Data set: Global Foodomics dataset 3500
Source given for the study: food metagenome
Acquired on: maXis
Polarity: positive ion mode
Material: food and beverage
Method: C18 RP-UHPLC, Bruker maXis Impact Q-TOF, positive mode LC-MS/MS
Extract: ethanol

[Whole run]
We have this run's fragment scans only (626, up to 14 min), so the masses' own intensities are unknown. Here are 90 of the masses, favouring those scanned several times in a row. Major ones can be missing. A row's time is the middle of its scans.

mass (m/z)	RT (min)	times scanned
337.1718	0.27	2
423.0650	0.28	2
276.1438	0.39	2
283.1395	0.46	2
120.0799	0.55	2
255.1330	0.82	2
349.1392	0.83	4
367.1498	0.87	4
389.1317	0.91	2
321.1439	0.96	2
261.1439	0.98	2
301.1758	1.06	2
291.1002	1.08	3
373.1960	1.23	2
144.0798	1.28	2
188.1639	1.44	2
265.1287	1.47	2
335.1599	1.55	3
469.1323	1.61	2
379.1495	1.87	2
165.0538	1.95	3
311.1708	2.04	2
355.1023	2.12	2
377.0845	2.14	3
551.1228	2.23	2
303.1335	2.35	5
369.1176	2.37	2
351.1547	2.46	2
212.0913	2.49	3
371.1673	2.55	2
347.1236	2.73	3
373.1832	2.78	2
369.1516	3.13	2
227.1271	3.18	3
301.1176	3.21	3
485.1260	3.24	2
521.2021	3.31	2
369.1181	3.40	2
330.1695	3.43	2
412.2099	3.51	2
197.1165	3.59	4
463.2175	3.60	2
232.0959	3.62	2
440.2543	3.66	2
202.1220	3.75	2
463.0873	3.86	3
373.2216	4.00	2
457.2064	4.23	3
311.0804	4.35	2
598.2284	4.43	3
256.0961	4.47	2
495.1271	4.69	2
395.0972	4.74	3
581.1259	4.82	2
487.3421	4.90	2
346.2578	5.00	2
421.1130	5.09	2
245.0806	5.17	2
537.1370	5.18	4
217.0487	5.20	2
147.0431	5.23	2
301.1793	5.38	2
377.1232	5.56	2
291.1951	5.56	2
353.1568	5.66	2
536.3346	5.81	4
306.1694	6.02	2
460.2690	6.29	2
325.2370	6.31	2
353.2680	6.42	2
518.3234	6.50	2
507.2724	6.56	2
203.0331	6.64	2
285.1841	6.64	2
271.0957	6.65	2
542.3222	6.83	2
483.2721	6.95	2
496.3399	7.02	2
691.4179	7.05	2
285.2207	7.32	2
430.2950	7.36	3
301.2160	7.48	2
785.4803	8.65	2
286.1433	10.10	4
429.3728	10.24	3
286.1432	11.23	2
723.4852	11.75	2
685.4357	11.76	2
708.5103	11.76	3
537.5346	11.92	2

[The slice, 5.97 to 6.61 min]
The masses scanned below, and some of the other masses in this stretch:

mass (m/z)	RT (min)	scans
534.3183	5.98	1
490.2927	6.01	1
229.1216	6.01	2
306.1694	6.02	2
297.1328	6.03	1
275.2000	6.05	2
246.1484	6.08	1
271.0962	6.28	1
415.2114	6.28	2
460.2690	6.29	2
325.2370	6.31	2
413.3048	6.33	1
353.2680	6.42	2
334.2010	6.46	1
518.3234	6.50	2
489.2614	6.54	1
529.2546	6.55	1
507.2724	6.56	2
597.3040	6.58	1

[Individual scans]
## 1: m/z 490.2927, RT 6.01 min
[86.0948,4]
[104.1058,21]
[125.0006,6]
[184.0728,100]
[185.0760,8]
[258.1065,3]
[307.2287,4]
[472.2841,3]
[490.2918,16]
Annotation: lysophosphatidylcholine; LPC 16:3; C24H44NO7P; [M+H]+.
Peak assignments:
86.0948 = C5H12N+
104.1058 = C5H14NO+
184.0728 = C5H15NO4P+
490.2918 = precursor

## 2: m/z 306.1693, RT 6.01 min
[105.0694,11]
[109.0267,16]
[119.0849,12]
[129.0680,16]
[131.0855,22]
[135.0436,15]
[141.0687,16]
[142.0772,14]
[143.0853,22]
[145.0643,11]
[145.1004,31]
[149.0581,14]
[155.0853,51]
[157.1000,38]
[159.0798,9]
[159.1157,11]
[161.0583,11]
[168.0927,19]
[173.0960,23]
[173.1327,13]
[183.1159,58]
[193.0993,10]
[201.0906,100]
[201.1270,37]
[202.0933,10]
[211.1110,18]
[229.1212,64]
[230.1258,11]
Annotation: (3,6,9-trimethylidene-2-oxo-3a,4,5,6a,7,8,9a,9b-octahydroazuleno[4,5-b]furan-8-yl) acetate, C17H20O4, [M+NH4]+, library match (level 2). SMILES C=C1C(=O)OC2C1CCC(=C)C1CC(OC(C)=O)C(=C)C12.
Peak assignments:
105.0694 = C8H9+
109.0267 = C6H5O2+
119.0849 = C9H11+
129.0680 = C10H9+
131.0855 = C10H11+
135.0436 = C8H7O2+
141.0687 = C11H9+
142.0772 = C11H10+•
143.0853 = C11H11+
145.0643 = C10H9O+
145.1004 = C11H13+
149.0581 = C9H9O2+
155.0853 = C12H11+
157.1000 = C12H13+
159.0798 = C11H11O+
159.1157 = C12H15+
161.0583 = C10H9O2+
168.0927 = C13H12+•
173.0960 = C12H13O+
173.1327 = C13H17+
183.1159 = C14H15+
193.0993 = C15H13+
201.0906 = C13H13O2+
201.1270 = C14H17O+
211.1110 = C15H15O+
229.1212 = C15H17O2+

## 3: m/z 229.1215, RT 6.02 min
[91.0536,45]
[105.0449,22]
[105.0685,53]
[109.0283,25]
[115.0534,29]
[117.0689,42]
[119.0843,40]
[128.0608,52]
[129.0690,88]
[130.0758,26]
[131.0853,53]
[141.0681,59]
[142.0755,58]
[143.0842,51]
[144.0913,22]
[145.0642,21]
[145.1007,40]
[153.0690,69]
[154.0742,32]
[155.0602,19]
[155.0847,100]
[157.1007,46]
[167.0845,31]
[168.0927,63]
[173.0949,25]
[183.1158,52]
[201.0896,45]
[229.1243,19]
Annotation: Ion formula C15H17O2+; adduct and structure open.
Peak assignments:
91.0536 = C7H7+
105.0685 = C8H9+
109.0283 = C6H5O2+
115.0534 = C9H7+
117.0689 = C9H9+
119.0843 = C9H11+
128.0608 = C10H8+•
129.0690 = C10H9+
130.0758 = C10H10+•
131.0853 = C10H11+
141.0681 = C11H9+
143.0842 = C11H11+
144.0913 = C11H12+•
145.0642 = C10H9O+
145.1007 = C11H13+
153.0690 = C12H9+
155.0847 = C12H11+
157.1007 = C12H13+
167.0845 = C13H11+
168.0927 = C13H12+•
173.0949 = C12H13O+
183.1158 = C14H15+
201.0896 = C13H13O2+

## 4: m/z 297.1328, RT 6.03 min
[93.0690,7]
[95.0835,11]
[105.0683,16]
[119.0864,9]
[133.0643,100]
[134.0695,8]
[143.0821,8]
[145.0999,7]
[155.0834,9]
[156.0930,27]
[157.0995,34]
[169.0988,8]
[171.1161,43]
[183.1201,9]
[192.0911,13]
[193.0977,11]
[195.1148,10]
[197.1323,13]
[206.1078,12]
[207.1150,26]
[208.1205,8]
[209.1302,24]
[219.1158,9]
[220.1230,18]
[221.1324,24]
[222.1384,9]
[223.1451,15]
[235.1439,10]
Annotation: Ion formula probably C15H21O6+.
Peak assignments:
93.0690 = C7H9+
105.0683 = C8H9+
133.0643 = C9H9O+
145.0999 = C11H13+
155.0834 = C12H11+
156.0930 = C12H12+•
157.0995 = C12H13+
169.0988 = C13H13+
171.1161 = C13H15+

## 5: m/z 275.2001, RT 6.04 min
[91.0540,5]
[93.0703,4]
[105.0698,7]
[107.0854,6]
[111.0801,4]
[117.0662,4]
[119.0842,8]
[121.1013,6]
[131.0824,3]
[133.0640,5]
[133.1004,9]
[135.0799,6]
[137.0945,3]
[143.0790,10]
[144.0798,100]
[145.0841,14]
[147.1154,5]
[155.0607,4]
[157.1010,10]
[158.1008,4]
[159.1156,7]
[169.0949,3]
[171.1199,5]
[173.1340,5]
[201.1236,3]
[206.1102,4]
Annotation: Ion formula probably C18H27O2+. This ion alone may not settle the call. Much of the strong signal is not assigned to this ion.

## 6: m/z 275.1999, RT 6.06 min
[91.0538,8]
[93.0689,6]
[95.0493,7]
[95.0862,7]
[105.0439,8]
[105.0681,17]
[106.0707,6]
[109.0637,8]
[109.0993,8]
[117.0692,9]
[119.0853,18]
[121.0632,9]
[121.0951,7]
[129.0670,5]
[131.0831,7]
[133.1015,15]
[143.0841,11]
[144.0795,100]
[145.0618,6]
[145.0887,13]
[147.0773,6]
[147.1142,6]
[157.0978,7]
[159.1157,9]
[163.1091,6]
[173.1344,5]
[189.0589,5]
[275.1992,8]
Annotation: Ion formula probably C18H27O2+. This ion alone may not settle the call. Much of the strong signal is not assigned to this ion.

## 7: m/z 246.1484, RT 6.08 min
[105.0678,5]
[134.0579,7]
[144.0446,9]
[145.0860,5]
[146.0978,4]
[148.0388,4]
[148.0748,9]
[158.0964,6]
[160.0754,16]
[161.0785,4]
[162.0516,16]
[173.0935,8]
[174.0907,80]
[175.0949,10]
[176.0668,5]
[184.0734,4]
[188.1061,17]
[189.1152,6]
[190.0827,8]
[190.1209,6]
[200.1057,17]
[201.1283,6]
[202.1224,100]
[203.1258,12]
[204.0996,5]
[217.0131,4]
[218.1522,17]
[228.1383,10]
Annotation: C15H20NO2+; most likely C15H19NO2 as [M+H]+. No structure assigned.
Peak assignments:
144.0446 = C9H6NO+
148.0748 = C9H10NO+
158.0964 = C11H12N+
160.0754 = C10H10NO+
174.0907 = C11H12NO+
188.1061 = C12H14NO+
190.1209 = C12H16NO+
200.1057 = C13H14NO+
202.1224 = C13H16NO+
204.0996 = C12H14NO2+
218.1522 = C14H20NO+
228.1383 = C15H18NO+

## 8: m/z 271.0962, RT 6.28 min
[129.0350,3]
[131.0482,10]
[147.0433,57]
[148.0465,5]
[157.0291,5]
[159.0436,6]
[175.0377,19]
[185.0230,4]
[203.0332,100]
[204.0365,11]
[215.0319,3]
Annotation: Ion formula C16H15O4+; adduct and structure open. Class: Coumarins and derivatives.
Peak assignments:
131.0482 = C9H7O+
147.0433 = C9H7O2+
159.0436 = C10H7O2+
175.0377 = C10H7O3+
203.0332 = C11H7O4+

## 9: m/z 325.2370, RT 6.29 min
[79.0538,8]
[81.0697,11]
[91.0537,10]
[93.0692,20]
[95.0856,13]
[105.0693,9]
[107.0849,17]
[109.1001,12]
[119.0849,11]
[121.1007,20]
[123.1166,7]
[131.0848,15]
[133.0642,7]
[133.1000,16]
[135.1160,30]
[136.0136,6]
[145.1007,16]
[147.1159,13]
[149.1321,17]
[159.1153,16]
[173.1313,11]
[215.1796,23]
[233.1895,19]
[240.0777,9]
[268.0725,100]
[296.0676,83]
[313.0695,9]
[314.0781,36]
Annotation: Ion formula C19H33O4+; adduct and structure open. This scan alone may not settle the call.
Peak assignments:
79.0538 = C6H7+
81.0697 = C6H9+
91.0537 = C7H7+
93.0692 = C7H9+
95.0856 = C7H11+
105.0693 = C8H9+
107.0849 = C8H11+
109.1001 = C8H13+
119.0849 = C9H11+
121.1007 = C9H13+
123.1166 = C9H15+
131.0848 = C10H11+
133.0642 = C9H9O+
133.1000 = C10H13+
135.1160 = C10H15+
145.1007 = C11H13+
147.1159 = C11H15+
149.1321 = C11H17+
159.1153 = C12H15+
173.1313 = C13H17+
215.1796 = C16H23+
233.1895 = C16H25O+

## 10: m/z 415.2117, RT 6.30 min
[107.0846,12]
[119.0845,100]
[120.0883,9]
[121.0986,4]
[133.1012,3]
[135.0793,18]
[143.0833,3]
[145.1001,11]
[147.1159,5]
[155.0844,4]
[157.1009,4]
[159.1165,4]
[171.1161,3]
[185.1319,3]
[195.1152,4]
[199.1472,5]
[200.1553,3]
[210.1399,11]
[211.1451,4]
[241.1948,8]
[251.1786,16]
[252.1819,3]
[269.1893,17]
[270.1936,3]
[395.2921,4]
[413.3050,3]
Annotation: C24H31O6+; most likely C24H30O6 as [M+H]+. No structure assigned.
Peak assignments:
107.0846 = C8H11+
119.0845 = C9H11+
135.0793 = C9H11O+
145.1001 = C11H13+
147.1159 = C11H15+
157.1009 = C12H13+
159.1165 = C12H15+
199.1472 = C15H19+
210.1399 = C16H18+•
241.1948 = C18H25+
251.1786 = C19H23+
269.1893 = C19H25O+

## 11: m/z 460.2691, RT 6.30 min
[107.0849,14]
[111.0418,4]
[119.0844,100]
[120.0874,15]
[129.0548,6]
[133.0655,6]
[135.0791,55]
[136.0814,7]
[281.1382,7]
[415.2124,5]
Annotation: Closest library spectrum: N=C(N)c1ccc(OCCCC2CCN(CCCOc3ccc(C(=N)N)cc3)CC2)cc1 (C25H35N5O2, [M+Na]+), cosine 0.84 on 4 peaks; too weak to name it. Formula: undetermined. Small ions: 119.0844 C9H11+, 107.0849 C8H11+.

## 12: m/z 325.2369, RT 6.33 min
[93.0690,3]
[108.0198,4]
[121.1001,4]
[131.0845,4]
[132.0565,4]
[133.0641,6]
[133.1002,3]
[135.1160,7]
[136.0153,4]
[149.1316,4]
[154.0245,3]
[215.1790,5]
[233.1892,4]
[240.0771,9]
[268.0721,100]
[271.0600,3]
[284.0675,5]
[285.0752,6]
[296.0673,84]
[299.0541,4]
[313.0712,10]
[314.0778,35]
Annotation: Ion formula C19H33O4+; adduct and structure open. This scan alone may not settle the call. Much of the strong signal is not assigned to this ion.

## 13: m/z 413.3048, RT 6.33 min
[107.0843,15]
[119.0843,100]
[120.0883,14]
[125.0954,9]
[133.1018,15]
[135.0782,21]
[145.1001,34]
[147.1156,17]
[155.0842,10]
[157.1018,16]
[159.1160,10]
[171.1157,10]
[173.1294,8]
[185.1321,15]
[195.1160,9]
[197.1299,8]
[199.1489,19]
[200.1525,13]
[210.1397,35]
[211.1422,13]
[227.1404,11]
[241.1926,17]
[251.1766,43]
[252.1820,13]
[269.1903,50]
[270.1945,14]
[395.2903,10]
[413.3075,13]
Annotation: C27H41O3+; most likely C27H40O3 as [M+H]+. No structure assigned.
Peak assignments:
107.0843 = C8H11+
119.0843 = C9H11+
125.0954 = C8H13O+
145.1001 = C11H13+
147.1156 = C11H15+
155.0842 = C12H11+
159.1160 = C12H15+
171.1157 = C13H15+
185.1321 = C14H17+
195.1160 = C15H15+
197.1299 = C15H17+
210.1397 = C16H18+•
227.1404 = C16H19O+
241.1926 = C18H25+
251.1766 = C19H23+
269.1903 = C19H25O+
395.2903 = C27H39O2+
Ranked candidates for C27H40O3 [M+H]+:
CC1CCC2(OC1)OC1CC3C4CC=C5CCCCC5(C)C4C(=O)CC3(C)C1C2C (in silico) 5%
CC1CCC2(OC1)OC1C=C3C4CC=C5CC(O)CCC5(C)C4CCC3(C)C1C2C 4%
CC1CCC2(OC1)OC1CC3C4CC(=O)C5CC=CCC5(C)C4CCC3(C)C1C2C 4%
none of these 87%

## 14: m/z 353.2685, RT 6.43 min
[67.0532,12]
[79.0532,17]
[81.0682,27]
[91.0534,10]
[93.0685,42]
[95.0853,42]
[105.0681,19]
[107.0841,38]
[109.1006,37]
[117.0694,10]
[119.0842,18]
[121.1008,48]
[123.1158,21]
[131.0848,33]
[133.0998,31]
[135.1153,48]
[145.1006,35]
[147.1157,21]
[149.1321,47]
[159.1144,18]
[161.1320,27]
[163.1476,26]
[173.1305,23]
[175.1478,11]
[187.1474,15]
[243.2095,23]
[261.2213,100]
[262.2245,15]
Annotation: Ion formula C21H37O4+; adduct and structure open. Class: Fatty Acyls.
Peak assignments:
67.0532 = C5H7+
79.0532 = C6H7+
81.0682 = C6H9+
91.0534 = C7H7+
93.0685 = C7H9+
95.0853 = C7H11+
105.0681 = C8H9+
107.0841 = C8H11+
109.1006 = C8H13+
117.0694 = C9H9+
119.0842 = C9H11+
121.1008 = C9H13+
123.1158 = C9H15+
131.0848 = C10H11+
133.0998 = C10H13+
135.1153 = C10H15+
145.1006 = C11H13+
147.1157 = C11H15+
149.1321 = C11H17+
161.1320 = C12H17+
163.1476 = C12H19+
173.1305 = C13H17+
175.1478 = C13H19+
187.1474 = C14H19+
243.2095 = C18H27+
261.2213 = C18H29O+

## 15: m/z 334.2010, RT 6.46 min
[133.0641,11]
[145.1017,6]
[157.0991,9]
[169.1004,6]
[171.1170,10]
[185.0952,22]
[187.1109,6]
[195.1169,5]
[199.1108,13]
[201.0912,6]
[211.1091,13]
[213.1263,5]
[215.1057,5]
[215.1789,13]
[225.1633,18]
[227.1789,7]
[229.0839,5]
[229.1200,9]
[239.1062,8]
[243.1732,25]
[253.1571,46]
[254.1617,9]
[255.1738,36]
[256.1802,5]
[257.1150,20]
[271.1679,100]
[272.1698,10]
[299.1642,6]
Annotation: C19H28NO4+; most likely C19H24O4 as [M+NH4]+. No structure assigned.
Peak assignments:
133.0641 = C9H9O+
157.0991 = C12H13+
169.1004 = C13H13+
171.1170 = C13H15+
185.0952 = C13H13O+
187.1109 = C13H15O+
199.1108 = C14H15O+
201.0912 = C13H13O2+
213.1263 = C15H17O+
215.1057 = C14H15O2+
215.1789 = C16H23+
225.1633 = C17H21+
227.1789 = C17H23+
229.1200 = C15H17O2+
239.1062 = C16H15O2+
243.1732 = C17H23O+
253.1571 = C18H21O+
255.1738 = C18H23O+
257.1150 = C16H17O3+
271.1679 = C18H23O2+
299.1642 = C19H23O3+
Ranked candidates for C19H24O4 [M+NH4]+:
C=CC1(C)C=C2C(=O)OC34CCCC(C)(C)C3C2(CC1)OC4=O 8%
gibberellin A9, C=C1CC23CC1CCC2C12CCCC(C)(C(=O)O1)C2C3C(=O)O 5%
CC1=CC2(CCC3C(C)(C)CCCC34COC(=O)C=C24)OC1=O 3%
none of these 84%

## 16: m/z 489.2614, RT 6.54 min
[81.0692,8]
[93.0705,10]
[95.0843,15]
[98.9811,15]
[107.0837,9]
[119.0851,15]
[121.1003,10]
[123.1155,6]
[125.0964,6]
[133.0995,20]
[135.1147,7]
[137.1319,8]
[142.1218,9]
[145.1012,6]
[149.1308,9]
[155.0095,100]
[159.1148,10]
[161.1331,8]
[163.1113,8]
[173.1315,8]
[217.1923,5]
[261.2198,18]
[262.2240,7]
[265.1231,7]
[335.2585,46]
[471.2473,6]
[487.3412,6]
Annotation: Ion formula probably C24H42O8P+. Class: Glycerophospholipids.
Peak assignments:
81.0692 = C6H9+
93.0705 = C7H9+
95.0843 = C7H11+
107.0837 = C8H11+
119.0851 = C9H11+
121.1003 = C9H13+
123.1155 = C9H15+
125.0964 = C8H13O+
133.0995 = C10H13+
135.1147 = C10H15+
137.1319 = C10H17+
145.1012 = C11H13+
149.1308 = C11H17+
155.0095 = C3H8O5P+
159.1148 = C12H15+
163.1113 = C11H15O+
173.1315 = C13H17+
217.1923 = C16H25+
261.2198 = C18H29O+
335.2585 = C21H35O3+
471.2473 = C24H40O7P+

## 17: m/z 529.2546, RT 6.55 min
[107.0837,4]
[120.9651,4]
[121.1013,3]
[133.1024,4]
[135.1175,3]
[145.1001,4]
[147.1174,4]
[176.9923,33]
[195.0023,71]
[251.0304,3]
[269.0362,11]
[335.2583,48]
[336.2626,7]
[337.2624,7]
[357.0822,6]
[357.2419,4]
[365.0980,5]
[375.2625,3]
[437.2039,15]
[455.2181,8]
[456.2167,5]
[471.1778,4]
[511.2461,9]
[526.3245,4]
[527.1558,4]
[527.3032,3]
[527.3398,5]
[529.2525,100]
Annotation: A weak lead: LPG 18:3, C24H43O9P, [M+Na]+.
Peak assignments:
121.1013 = C9H13+
145.1001 = C11H13+
195.0023 = C3H9NaO6P+
335.2583 = C21H35O3+
357.2419 = C23H33O3+
365.0980 = C14H22O9P+
455.2181 = C23H36O7P+
529.2525 = precursor

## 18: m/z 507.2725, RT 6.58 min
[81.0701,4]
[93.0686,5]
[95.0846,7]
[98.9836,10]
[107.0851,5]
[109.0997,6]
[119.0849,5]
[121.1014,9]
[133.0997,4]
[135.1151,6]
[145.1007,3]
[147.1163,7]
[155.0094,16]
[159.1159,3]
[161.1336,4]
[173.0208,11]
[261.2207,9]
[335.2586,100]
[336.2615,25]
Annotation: Appears at about the same time as scan 17, and the two masses fit one molecule, C24H43O9P, as [M+Na]+ there and [M+H]+ here. Likely the lipid LPG 18:3 (C24H43O9P, [M+H]+).
Peak assignments:
93.0686 = C7H9+
95.0846 = C7H11+
98.9836 = H4O4P+
107.0851 = C8H11+
109.0997 = C8H13+
119.0849 = C9H11+
121.1014 = C9H13+
135.1151 = C10H15+
147.1163 = C11H15+
155.0094 = C3H8O5P+
173.0208 = C3H10O6P+
261.2207 = C18H29O+
335.2586 = C21H35O3+

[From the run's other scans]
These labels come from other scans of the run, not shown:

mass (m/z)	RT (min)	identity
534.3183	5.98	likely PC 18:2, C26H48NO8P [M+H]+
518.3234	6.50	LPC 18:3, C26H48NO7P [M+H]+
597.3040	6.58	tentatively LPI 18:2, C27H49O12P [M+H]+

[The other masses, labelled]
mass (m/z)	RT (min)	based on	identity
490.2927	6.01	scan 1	LPC 16:3, C24H44NO7P [M+H]+
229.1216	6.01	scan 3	C15H17O2+
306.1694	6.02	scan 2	putatively (3,6,9-trimethylidene-2-oxo-3a,4,5,6a,7,8,9a,9b-octahydroazuleno[4,5-b]furan-8-yl) acetate, C17H20O4 [M+NH4]+
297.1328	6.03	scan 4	tentatively C15H21O6+
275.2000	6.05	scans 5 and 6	tentatively C18H27O2+ (the spectrum may be mixed)
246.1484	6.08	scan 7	probably C15H19NO2 [M+H]+
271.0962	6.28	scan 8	C16H15O4+
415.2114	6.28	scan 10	probably C24H30O6 [M+H]+
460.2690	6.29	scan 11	unlabelled
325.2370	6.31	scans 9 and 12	probably C19H33O4+
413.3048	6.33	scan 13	probably C27H40O3 [M+H]+
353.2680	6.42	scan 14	C21H37O4+
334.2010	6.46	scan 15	probably C19H24O4 [M+NH4]+
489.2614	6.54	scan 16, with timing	probably [M+H-H2O]+ of the molecule that gives 507.2724 (likely LPG 18:3)
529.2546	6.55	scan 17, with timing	probably [M+Na]+ of the molecule that gives 507.2724 (likely LPG 18:3)
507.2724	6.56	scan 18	likely LPG 18:3, C24H43O9P [M+H]+

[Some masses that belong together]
- At 6.56 min, 3 masses probably come from one molecule, likely LPG 18:3 (C24H43O9P): 507.2724 [M+H]+, 529.2546 [M+Na]+ and 489.2614 [M+H-H2O]+.